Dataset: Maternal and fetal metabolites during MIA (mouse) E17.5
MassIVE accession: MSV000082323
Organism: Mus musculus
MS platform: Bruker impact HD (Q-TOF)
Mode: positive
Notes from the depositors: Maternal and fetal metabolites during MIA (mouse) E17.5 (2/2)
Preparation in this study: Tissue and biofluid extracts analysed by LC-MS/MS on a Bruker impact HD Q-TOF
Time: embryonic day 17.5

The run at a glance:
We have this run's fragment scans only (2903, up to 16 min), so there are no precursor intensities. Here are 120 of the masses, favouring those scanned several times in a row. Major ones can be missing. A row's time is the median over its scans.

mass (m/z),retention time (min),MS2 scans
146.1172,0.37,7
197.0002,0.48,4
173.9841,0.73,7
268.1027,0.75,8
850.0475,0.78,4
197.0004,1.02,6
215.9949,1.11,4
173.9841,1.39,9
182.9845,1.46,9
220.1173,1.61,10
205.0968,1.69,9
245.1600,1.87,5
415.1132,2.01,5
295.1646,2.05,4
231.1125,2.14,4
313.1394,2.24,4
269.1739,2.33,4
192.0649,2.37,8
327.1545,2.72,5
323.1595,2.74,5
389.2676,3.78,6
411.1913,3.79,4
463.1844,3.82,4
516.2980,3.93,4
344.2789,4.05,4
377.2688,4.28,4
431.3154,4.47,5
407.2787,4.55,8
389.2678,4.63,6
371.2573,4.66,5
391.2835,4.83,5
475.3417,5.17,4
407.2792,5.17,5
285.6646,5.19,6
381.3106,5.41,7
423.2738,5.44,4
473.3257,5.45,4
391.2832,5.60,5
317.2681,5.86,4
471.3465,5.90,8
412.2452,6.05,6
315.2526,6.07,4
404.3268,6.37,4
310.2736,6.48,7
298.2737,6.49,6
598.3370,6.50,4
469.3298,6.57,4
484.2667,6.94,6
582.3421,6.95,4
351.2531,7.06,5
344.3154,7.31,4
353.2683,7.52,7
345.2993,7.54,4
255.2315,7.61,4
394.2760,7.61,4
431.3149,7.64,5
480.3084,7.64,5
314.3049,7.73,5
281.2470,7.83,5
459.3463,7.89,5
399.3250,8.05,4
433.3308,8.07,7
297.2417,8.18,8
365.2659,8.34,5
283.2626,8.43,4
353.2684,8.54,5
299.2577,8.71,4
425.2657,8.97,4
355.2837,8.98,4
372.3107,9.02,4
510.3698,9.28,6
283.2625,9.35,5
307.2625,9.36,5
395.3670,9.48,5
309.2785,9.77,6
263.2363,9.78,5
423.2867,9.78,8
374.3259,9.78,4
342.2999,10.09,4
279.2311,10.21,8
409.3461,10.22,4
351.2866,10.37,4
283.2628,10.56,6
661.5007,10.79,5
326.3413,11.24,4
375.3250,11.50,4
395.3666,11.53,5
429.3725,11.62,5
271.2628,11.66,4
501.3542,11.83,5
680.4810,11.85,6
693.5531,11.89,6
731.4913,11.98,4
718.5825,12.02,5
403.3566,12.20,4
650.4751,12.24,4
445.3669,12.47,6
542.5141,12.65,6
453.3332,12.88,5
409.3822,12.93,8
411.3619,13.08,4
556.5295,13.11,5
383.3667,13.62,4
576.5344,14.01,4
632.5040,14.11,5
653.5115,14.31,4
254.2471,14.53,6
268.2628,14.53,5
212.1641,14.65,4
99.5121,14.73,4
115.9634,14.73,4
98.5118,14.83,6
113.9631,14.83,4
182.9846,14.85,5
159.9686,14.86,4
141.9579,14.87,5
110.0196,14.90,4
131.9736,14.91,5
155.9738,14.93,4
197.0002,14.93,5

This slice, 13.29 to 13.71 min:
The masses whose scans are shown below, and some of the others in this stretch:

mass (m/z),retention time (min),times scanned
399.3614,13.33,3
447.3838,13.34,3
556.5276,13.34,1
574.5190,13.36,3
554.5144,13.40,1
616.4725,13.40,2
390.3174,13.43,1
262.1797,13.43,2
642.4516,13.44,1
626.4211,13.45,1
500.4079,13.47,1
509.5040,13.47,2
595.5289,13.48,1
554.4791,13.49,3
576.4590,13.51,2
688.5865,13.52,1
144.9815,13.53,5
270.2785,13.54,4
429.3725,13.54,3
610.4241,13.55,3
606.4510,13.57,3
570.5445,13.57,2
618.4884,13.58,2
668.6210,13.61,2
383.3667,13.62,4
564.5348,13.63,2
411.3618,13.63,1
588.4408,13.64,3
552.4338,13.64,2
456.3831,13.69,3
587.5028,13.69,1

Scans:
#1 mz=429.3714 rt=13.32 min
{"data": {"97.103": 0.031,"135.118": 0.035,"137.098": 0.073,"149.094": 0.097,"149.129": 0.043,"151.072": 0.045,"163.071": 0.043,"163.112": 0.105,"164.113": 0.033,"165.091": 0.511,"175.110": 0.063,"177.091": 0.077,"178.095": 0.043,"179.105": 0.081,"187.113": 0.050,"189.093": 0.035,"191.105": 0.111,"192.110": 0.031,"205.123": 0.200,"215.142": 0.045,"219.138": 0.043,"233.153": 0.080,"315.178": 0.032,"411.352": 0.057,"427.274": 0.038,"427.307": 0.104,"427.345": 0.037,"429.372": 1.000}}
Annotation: Ion formula C29H49O2+; adduct and structure open.
Peak formulas, by exact mass: 429.372 precursor | 233.153 C15H21O2+ | 219.138 C14H19O2+ | 215.142 C15H19O+ | 191.105 C12H15O2+ | 179.105 C11H15O2+ | 177.091 C11H13O2+ | 175.110 C12H15O+ | 165.091 C10H13O2+

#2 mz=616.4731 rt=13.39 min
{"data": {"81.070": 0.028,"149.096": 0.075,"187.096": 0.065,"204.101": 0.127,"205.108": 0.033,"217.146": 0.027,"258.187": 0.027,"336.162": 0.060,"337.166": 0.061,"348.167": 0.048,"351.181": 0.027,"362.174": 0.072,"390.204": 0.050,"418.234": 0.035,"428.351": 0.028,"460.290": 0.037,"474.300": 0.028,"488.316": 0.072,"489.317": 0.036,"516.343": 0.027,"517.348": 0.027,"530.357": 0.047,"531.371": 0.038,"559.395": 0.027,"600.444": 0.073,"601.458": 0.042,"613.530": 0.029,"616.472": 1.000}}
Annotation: Low-mass fragments fit 149.096 C10H13O+, 81.070 C6H9+.

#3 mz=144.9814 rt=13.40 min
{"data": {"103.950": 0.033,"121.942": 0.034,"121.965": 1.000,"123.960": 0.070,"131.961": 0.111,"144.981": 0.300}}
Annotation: Likely inorganic or metal-containing ion.

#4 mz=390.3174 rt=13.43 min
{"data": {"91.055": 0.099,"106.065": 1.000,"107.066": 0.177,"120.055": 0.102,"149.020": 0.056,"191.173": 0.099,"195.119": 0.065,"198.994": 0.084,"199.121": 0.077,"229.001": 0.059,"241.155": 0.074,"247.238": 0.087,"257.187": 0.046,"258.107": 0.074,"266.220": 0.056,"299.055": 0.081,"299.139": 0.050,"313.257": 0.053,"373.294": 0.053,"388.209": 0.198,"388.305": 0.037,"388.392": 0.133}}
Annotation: Low-mass fragments fit 120.055 C6H6N3+, 106.065 C7H8N+.

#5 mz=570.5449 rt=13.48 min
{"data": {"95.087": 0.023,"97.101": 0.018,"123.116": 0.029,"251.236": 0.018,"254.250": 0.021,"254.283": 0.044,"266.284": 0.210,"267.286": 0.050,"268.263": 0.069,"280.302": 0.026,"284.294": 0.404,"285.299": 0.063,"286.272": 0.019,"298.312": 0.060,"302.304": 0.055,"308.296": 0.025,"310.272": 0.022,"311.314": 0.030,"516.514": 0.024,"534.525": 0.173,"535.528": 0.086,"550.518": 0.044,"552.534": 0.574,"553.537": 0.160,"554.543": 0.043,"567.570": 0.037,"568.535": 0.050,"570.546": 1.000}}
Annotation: Tentatively the lipid Cer 35:0;O3 (C35H71NO4, [M+H]+).
Peak formulas, by exact mass: 570.546 precursor | 552.534 C35H70NO3+ loss of H2O | 534.525 C35H68NO2+ loss of 2 H2O | 516.514 C35H66NO+ loss of 3 H2O | 302.304 C18H40NO2+ | 284.294 C18H38NO+ | 268.263 C17H34NO+ | 266.284 C18H36N+ | 254.283 C17H36N+ | 123.116 C9H15+

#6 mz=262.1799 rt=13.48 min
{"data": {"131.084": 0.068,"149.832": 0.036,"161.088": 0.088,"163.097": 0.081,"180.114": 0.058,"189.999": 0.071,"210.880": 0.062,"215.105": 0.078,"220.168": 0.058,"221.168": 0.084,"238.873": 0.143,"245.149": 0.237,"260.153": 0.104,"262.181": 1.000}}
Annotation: Ion formula probably C16H24NO2+.

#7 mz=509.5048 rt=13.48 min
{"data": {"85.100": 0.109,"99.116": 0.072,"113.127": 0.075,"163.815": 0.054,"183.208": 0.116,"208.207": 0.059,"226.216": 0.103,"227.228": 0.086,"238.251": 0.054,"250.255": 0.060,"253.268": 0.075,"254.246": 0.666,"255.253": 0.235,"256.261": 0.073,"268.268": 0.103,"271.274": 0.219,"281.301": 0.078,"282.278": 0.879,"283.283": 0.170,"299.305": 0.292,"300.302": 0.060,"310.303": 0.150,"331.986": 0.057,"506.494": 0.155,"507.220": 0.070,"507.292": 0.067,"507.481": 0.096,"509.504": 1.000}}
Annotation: C32H65N2O2+; most likely C32H64N2O2 as [M+H]+. No structure assigned. This scan alone may not settle the call.
Chance of each structure for C32H64N2O2 [M+H]+: N-[2-(tetradecanoylamino)ethyl]hexadecanamide, CCCCCCCCCCCCCCCC(=O)NCCNC(=O)CCCCCCCCCCCCC (0.41) | something else (0.59)
Peak formulas, by exact mass: 509.504 precursor | 299.305 C18H39N2O+ | 282.278 C18H36NO+ | 271.274 C16H35N2O+ | 254.246 C16H32NO+ | 238.251 C16H32N+ | 226.216 C14H28NO+ | 99.116 C7H15+ | 85.100 C6H13+

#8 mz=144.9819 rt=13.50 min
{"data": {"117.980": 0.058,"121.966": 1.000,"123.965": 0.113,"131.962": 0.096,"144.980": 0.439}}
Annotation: Likely inorganic or metal-containing ion.

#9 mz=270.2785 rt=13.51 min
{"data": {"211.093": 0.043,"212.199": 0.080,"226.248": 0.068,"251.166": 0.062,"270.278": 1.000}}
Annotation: Ion formula C17H36NO+; adduct and structure open.

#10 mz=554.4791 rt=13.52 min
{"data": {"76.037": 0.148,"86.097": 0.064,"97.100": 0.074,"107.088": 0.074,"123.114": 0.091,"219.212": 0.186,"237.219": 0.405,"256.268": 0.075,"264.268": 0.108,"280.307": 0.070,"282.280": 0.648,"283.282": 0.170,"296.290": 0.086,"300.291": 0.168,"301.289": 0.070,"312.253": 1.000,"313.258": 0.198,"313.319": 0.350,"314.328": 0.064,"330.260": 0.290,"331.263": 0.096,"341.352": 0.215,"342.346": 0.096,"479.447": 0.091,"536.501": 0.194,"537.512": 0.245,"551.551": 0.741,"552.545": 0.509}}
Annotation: Ion formula probably C33H64NO5+. This scan alone may not settle the call.

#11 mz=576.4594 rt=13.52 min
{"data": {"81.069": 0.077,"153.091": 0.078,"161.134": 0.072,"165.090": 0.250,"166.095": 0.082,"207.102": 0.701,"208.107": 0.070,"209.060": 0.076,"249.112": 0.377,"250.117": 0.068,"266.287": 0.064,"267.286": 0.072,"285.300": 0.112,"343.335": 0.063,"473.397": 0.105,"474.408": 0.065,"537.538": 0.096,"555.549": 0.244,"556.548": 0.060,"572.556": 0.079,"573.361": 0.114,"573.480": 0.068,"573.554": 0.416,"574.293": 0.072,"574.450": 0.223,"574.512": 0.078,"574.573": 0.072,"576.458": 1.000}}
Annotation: Ion formula probably C33H63NNaO5+. Another ion of the same compound would help confirm this.

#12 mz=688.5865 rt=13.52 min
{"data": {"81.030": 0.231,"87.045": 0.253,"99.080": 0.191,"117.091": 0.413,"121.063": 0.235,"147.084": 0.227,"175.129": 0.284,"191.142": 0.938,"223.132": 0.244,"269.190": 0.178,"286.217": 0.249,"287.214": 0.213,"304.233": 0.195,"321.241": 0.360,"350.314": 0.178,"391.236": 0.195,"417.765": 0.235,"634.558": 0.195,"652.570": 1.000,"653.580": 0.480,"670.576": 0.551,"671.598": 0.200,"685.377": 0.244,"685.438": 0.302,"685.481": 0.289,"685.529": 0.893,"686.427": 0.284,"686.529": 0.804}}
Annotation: Ion formula probably C43H78NO5+.

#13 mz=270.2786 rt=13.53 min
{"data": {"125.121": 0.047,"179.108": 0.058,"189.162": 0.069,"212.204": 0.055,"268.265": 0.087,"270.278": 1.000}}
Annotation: Ion formula probably C17H36NO+.

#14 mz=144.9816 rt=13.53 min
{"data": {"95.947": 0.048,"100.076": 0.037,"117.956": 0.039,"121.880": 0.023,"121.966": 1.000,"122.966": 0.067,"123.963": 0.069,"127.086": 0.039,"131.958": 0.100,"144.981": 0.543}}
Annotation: Likely inorganic or metal-containing ion.

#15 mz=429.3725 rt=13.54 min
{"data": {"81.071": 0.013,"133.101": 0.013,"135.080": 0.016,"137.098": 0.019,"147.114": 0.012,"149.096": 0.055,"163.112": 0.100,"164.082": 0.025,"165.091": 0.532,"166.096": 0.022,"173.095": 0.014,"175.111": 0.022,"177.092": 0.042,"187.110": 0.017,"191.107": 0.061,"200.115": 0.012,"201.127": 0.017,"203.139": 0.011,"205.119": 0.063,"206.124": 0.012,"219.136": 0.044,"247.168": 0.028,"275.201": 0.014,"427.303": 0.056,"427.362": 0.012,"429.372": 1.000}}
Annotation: Ion formula C29H49O2+; adduct and structure open. Likely class: Prenol lipids.
Chance of each structure for C29H48O2 [M+H]+: Cc1c(C)c2c(c(C)c1O)CCC(C)(C=CCC(C)CCCC(C)CCCC(C)C)O2 (0.26) | something else (0.74)
Peak formulas, by exact mass: 429.372 precursor | 247.168 C16H23O2+ | 219.136 C14H19O2+ | 175.111 C12H15O+ | 165.091 C10H13O2+ | 163.112 C11H15O+ | 149.096 C10H13O+

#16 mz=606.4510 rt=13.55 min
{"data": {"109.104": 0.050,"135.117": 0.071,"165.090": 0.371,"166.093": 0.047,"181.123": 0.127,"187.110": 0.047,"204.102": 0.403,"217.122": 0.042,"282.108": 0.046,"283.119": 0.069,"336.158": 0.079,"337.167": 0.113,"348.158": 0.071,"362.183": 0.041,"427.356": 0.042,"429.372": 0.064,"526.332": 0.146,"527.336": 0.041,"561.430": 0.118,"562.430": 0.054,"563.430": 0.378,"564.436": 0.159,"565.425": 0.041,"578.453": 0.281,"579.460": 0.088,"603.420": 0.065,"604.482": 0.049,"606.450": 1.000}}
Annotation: Candidate ion formulas, none certain: C39H60NO4+, score 0.46. Losses from the precursor: CO to 578.453, CH3NO to 561.430.

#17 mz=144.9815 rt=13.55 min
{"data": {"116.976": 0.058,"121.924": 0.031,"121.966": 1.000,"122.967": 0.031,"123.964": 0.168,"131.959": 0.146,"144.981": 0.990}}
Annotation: Likely inorganic or metal-containing ion.

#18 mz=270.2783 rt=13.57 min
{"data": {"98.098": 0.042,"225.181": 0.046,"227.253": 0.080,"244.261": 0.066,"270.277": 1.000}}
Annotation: Ion formula probably C17H36NO+. This scan alone may not settle the call.

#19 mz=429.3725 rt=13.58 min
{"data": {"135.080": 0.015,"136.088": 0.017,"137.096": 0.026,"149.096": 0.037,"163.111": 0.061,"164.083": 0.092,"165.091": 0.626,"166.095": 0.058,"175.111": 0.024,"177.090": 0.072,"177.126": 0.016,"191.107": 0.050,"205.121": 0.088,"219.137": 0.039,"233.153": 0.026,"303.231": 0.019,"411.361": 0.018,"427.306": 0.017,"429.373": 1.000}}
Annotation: Ion formula C29H49O2+; adduct and structure open.
Peak formulas, by exact mass: 429.373 precursor | 233.153 C15H21O2+ | 219.137 C14H19O2+ | 205.121 C13H17O2+ | 177.090 C11H13O2+ | 165.091 C10H13O2+ | 164.083 C10H12O2+• | 163.111 C11H15O+ | 149.096 C10H13O+ | 137.096 C9H13O+

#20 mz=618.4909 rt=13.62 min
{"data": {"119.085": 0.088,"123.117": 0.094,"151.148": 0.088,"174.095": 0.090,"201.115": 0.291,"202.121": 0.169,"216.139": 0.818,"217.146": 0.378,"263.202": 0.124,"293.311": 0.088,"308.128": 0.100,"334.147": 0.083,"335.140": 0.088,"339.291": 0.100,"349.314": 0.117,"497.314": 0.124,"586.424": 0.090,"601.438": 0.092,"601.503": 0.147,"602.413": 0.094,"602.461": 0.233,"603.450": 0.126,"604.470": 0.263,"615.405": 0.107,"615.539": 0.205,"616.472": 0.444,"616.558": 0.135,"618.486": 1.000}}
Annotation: Low-mass fragments fit 151.148 C11H19+, 119.085 C9H11+.

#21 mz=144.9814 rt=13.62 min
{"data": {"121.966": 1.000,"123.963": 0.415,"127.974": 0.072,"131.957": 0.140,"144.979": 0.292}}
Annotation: Likely inorganic or metal-containing ion.

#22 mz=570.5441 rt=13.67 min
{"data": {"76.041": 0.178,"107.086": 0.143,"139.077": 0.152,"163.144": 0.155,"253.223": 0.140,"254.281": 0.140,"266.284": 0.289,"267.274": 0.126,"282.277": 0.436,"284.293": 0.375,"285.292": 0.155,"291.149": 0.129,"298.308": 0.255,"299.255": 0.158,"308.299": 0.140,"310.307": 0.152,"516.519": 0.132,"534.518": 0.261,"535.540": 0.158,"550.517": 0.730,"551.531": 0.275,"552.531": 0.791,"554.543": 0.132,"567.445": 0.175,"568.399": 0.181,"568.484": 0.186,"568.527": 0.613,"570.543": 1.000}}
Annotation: Ion formula probably C35H72NO4+.

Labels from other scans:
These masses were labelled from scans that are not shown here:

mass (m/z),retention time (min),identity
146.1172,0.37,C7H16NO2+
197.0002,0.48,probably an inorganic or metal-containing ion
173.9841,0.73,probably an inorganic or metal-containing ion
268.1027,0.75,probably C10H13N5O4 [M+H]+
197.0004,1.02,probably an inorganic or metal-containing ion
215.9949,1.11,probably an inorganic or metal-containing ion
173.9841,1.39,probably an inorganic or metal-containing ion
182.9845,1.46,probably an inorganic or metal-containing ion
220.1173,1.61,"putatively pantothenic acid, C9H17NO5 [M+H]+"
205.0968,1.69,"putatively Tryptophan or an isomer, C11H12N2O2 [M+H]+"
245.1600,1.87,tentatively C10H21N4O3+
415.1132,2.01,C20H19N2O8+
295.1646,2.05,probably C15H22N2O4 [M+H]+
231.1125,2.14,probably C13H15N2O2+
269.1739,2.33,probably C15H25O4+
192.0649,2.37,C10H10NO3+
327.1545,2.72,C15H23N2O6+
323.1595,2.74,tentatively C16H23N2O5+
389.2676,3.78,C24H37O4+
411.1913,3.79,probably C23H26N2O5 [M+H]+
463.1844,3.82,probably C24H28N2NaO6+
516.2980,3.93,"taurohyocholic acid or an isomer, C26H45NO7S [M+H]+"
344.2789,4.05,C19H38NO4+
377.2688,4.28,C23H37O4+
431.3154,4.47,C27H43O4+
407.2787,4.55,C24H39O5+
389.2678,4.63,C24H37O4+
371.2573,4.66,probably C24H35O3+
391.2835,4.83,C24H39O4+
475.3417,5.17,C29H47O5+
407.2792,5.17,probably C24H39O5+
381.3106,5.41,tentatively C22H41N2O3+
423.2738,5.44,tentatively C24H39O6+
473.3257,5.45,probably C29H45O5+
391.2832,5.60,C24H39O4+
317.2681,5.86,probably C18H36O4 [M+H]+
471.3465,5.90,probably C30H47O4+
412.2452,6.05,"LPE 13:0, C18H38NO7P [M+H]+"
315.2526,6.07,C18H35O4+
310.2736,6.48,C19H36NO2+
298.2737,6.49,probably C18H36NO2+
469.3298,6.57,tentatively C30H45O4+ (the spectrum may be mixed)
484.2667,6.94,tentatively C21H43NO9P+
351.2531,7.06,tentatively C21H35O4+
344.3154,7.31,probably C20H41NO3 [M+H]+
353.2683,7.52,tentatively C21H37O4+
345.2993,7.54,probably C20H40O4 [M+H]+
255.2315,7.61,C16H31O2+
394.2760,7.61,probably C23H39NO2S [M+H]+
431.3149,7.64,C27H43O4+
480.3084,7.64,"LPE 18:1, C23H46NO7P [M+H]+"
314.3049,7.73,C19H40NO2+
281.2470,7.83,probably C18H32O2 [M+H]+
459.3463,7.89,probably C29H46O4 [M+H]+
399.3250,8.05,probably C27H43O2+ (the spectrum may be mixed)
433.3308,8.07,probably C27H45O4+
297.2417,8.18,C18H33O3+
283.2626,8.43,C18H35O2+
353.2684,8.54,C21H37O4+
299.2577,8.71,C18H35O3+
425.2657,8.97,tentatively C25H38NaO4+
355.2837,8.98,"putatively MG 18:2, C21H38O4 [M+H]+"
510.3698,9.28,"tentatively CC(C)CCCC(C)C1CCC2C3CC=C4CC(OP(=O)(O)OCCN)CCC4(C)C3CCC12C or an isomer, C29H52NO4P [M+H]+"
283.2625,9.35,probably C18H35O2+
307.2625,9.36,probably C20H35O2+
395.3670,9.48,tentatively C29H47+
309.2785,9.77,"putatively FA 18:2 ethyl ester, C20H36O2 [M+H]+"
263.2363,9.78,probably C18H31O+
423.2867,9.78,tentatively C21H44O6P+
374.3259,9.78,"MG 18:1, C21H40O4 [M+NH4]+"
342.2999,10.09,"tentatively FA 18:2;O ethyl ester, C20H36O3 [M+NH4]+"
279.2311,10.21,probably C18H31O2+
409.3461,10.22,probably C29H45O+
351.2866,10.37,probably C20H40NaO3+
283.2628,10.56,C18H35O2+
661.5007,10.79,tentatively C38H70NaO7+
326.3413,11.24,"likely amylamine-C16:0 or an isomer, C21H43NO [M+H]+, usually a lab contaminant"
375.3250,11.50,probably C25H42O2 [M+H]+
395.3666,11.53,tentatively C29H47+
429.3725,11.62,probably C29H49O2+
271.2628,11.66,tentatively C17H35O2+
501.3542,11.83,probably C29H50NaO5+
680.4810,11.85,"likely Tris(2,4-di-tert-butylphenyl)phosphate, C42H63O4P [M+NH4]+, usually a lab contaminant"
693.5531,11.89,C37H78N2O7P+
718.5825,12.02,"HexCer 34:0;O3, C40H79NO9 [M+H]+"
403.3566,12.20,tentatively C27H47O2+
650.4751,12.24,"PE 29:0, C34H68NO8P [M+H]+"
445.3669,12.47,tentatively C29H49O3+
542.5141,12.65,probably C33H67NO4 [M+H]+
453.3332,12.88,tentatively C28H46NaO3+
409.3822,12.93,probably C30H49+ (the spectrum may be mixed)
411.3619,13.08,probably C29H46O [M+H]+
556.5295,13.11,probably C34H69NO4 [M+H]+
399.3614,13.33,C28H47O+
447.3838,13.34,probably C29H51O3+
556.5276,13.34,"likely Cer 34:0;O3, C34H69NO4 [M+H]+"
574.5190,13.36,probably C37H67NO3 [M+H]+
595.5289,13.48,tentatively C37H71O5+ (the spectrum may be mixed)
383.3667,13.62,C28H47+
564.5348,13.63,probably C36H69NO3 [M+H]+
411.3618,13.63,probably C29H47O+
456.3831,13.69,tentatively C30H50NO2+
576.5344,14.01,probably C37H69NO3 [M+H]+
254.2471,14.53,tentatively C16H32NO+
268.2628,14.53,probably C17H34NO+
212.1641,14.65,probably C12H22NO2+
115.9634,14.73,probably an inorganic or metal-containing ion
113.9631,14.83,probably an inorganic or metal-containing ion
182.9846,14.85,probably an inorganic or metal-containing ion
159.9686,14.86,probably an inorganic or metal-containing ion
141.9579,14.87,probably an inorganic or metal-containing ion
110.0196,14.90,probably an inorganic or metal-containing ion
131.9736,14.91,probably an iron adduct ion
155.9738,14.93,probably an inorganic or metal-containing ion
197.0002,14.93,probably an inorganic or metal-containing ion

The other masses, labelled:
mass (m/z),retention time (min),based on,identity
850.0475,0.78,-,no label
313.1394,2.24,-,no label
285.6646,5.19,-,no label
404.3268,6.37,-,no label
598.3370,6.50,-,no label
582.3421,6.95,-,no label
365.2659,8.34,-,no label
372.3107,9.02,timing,probably [M+NH4]+ of the molecule that gives 355.2837 (putatively MG 18:2)
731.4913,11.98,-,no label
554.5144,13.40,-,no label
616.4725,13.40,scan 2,no label
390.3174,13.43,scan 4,no label
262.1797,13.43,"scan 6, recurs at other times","tentatively C16H24NO2+ (perhaps background, or a peak's tail)"
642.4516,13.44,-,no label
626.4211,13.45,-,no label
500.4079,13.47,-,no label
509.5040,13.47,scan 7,probably C32H64N2O2 [M+H]+
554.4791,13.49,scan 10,tentatively C33H64NO5+
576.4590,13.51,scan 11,tentatively C33H63NNaO5+
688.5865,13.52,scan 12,tentatively C43H78NO5+
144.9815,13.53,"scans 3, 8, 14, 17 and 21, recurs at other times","probably an inorganic or metal-containing ion (perhaps background, or a peak's tail)"
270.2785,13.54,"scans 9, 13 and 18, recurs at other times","probably C17H36NO+ (perhaps background, or a peak's tail)"
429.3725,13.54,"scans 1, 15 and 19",C29H49O2+
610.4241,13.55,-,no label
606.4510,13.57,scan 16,no label
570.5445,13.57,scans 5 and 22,"tentatively Cer 35:0;O3, C35H71NO4 [M+H]+"
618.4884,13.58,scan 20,no label
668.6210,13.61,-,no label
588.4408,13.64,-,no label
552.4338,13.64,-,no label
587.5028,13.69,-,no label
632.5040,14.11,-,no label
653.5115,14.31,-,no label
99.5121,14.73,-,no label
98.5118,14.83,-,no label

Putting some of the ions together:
- At 8.98 min, 2 masses probably come from one molecule, putatively MG 18:2 (C21H38O4): 355.2837 [M+H]+ and 372.3107 [M+NH4]+.